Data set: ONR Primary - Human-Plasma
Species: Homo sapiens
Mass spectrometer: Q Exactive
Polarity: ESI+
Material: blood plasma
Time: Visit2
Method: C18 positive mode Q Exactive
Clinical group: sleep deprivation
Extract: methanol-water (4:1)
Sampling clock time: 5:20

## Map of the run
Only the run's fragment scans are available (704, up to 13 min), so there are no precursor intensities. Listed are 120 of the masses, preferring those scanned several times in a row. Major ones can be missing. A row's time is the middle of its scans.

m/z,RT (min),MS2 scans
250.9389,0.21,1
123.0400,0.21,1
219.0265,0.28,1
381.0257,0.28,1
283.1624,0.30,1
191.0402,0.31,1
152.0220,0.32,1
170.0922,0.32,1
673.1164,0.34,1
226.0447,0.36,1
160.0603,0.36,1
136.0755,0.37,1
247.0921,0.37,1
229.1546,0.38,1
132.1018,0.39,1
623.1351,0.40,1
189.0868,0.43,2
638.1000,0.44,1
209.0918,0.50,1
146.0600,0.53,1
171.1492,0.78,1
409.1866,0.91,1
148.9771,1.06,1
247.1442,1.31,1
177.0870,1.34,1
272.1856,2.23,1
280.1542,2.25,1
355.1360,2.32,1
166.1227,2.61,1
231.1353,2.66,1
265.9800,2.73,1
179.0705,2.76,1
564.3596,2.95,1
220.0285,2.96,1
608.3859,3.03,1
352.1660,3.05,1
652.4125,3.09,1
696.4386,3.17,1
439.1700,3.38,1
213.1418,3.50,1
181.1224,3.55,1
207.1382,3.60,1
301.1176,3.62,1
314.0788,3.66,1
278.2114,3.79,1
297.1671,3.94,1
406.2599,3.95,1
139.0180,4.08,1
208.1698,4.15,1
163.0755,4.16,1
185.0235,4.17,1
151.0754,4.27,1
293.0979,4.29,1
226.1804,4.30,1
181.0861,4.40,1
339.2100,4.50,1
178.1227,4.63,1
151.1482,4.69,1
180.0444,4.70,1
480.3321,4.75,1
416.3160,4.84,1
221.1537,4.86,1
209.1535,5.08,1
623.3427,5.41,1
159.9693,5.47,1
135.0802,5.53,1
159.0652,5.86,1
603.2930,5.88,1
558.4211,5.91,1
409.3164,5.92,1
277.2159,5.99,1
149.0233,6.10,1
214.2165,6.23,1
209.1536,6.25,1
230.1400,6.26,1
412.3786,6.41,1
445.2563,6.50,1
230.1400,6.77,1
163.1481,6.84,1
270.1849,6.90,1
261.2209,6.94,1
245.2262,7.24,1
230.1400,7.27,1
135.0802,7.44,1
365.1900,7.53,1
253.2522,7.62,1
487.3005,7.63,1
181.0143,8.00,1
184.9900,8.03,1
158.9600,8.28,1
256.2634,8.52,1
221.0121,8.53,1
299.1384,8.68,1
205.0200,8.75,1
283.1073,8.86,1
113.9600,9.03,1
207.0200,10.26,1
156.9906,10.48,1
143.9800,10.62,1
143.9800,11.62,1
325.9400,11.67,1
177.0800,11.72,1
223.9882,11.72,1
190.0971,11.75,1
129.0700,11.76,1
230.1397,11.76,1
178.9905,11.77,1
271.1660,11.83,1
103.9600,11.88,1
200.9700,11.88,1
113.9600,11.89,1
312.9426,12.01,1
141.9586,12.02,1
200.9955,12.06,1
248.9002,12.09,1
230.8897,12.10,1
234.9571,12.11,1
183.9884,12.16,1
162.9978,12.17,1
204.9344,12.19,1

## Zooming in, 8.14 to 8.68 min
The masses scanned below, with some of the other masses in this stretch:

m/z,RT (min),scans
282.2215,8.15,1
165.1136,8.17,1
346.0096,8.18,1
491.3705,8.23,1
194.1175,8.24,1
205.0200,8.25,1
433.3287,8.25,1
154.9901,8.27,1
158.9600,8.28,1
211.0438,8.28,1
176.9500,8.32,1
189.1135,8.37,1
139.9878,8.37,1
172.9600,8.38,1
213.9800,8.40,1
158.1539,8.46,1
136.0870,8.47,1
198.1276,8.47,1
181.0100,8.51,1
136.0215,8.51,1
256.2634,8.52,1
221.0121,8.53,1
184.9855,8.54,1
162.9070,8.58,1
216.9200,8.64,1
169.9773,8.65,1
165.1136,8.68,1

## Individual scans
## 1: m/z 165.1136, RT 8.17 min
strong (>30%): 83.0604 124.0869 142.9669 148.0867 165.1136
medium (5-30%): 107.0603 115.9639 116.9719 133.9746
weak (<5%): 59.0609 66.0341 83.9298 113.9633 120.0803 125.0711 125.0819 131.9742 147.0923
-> Ion formula probably C8H13N4+. Confidence 0.80.
Peak assignments:
165.1136 = C8H13N4+ (precursor)
148.0867 = C8H10N3+ (loss of NH3)
124.0869 = C6H10N3+ (loss of C2H3N)
107.0603 = C6H7N2+ (loss of C2H6N2)
83.0604 = C4H7N2+ (loss of C4H6N2)
59.0609 = C2H7N2+

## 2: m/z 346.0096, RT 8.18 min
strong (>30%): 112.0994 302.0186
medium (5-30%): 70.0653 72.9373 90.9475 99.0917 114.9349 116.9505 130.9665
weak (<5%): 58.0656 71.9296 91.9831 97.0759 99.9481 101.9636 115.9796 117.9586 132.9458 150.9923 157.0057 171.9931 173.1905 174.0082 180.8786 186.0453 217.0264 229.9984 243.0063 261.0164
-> Reads as iron adduct ion (FeC10H14N2O8+). Confidence 0.67.

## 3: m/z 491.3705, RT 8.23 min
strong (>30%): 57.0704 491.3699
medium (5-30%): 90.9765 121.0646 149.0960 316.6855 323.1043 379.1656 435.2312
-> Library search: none. No formula scored well. Fragments with one fitting formula: 149.0960 C10H13O+, 57.0704 C4H9+.

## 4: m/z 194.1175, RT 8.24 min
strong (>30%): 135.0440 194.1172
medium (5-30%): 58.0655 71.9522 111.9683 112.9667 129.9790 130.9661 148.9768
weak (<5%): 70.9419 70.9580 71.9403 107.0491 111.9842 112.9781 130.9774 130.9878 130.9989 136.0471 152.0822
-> Tentatively (4-carboxyphenyl)methyl-trimethylazanium, C[N+](C)(C)Cc1ccc(C(=O)O)cc1 (C11H16NO2, [M]+). Confidence 0.53.
Peak assignments:
194.1172 = C11H16NO2+ (precursor)
135.0440 = C8H7O2+ (loss of C3H9N)
107.0491 = C7H7O+ (loss of C4H9NO)
58.0655 = C3H8N+
Candidates for C11H16NO2 [M]+, with the chance of each:
(4-carboxyphenyl)methyl-trimethylazanium, C[N+](C)(C)Cc1ccc(C(=O)O)cc1: 0.53
something else: 0.47

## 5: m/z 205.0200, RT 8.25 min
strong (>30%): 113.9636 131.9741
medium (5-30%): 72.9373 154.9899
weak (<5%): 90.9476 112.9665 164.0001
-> Likely inorganic or metal-containing ion. Confidence 0.80.

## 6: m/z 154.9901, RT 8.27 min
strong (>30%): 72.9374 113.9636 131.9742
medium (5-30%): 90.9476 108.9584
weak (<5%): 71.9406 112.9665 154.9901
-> Likely inorganic or metal-containing ion. Confidence 0.80.

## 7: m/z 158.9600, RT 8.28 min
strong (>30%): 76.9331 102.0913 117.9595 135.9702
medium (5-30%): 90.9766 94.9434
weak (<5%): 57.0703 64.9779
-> Likely inorganic or metal-containing ion. Confidence 0.80.

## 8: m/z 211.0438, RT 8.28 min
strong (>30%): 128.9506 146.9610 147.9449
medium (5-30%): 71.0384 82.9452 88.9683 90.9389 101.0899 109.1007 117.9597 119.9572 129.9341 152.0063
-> Likely inorganic or metal-containing ion. Confidence 0.80.

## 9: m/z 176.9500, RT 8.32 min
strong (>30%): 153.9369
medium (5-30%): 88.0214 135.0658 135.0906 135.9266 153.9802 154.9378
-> Likely inorganic or metal-containing ion. A better scan would help confirm this. Confidence 0.78.

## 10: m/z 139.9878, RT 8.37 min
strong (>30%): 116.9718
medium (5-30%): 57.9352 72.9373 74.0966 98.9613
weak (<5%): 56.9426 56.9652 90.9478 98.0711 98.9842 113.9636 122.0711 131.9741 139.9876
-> Reads as nickel adduct ion (NiC4H6N2+). Confidence 0.60.

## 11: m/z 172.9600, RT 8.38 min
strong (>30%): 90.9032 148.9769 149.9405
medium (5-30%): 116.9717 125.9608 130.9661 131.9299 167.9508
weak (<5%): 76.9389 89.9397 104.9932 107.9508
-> Likely inorganic or metal-containing ion. Confidence 0.80.

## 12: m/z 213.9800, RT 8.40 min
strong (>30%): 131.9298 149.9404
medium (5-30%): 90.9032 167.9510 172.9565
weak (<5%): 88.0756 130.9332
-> Likely inorganic or metal-containing ion. Confidence 0.80.

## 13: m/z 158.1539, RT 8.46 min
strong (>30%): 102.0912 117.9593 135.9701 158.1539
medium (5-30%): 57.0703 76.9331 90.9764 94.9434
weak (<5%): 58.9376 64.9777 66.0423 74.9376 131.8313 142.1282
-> Ion C9H20NO+, likely [M+H]+ of C9H19NO; structure open.

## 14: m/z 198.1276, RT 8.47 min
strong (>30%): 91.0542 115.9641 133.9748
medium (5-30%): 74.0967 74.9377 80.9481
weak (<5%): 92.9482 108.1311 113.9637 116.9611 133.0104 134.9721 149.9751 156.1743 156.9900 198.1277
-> Composition C14H16N+; not identified further. Much of the strong signal is not assigned to this ion.

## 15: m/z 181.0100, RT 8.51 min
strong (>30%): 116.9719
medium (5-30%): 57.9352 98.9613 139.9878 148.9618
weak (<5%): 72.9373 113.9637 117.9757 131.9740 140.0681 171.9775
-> Likely inorganic or metal-containing ion. Confidence 0.80.

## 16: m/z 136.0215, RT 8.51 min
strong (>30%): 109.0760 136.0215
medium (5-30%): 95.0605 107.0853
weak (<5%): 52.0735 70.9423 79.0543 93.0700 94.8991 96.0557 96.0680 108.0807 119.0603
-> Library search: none. No formula scored well.

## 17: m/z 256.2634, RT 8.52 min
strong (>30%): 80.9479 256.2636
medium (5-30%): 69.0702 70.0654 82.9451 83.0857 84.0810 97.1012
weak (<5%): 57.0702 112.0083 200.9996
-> Composition C16H34NO+; not identified further. Confidence 0.95.
Peak assignments:
256.2636 = C16H34NO+ (precursor)
97.1012 = C7H13+
84.0810 = C5H10N+
83.0857 = C6H11+
70.0654 = C4H8N+
69.0702 = C5H9+
57.0702 = C4H9+

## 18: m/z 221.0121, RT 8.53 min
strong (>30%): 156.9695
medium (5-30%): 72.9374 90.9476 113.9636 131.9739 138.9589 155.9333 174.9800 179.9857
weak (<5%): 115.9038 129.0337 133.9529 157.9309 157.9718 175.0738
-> Likely inorganic or metal-containing ion. Confidence 0.80.

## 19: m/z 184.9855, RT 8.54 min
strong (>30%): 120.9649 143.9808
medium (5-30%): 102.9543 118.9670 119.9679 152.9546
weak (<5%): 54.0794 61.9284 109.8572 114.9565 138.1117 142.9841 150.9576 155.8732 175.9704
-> Likely inorganic or metal-containing ion. Confidence 0.80.

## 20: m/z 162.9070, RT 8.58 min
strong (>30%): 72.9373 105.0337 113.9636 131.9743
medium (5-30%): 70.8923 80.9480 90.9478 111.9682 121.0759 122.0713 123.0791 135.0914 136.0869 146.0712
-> Likely inorganic or metal-containing ion. Confidence 0.80.

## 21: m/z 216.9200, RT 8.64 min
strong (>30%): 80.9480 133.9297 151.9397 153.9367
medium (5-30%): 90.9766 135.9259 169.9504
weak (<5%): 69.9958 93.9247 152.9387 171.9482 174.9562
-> Likely inorganic or metal-containing ion. Confidence 0.80.

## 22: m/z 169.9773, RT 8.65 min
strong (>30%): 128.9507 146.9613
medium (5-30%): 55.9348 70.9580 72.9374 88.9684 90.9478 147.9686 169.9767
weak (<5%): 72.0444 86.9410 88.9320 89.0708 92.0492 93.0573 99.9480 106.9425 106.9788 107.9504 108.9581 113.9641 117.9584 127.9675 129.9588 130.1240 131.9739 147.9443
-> Likely inorganic or metal-containing ion. Confidence 0.80.

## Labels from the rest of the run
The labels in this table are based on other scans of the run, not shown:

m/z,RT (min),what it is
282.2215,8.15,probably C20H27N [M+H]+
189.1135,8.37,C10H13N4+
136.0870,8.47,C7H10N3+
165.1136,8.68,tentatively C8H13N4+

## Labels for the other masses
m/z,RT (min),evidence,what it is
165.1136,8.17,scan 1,tentatively C8H13N4+
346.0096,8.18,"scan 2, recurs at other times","probably an iron adduct ion (perhaps background, or a peak's tail)"
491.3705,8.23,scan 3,unlabelled
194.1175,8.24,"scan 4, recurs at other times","tentatively (4-carboxyphenyl)methyl-trimethylazanium, C11H16NO2 [M]+, usually a lab contaminant (perhaps background, or a peak's tail)"
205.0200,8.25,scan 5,probably an inorganic or metal-containing ion
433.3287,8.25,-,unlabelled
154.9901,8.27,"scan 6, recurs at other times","probably an inorganic or metal-containing ion (perhaps background, or a peak's tail)"
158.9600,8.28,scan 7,probably an inorganic or metal-containing ion
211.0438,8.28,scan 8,probably an inorganic or metal-containing ion
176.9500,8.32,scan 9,probably an inorganic or metal-containing ion
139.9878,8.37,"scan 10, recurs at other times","probably a nickel adduct ion (perhaps background, or a peak's tail)"
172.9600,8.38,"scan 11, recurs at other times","probably an inorganic or metal-containing ion (perhaps background, or a peak's tail)"
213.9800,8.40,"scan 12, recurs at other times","probably an inorganic or metal-containing ion (perhaps background, or a peak's tail)"
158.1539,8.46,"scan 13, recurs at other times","probably C9H19NO [M+H]+ (perhaps background, or a peak's tail)"
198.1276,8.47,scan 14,probably C14H16N+ (the spectrum may be mixed)
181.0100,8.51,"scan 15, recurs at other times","probably an inorganic or metal-containing ion (perhaps background, or a peak's tail)"
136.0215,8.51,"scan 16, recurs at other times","unlabelled (perhaps background, or a peak's tail)"
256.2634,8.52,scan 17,C16H34NO+
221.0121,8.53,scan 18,probably an inorganic or metal-containing ion
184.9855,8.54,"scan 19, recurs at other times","probably an inorganic or metal-containing ion (perhaps background, or a peak's tail)"
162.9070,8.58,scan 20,probably an inorganic or metal-containing ion
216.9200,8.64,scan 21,probably an inorganic or metal-containing ion
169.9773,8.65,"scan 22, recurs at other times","probably an inorganic or metal-containing ion (perhaps background, or a peak's tail)"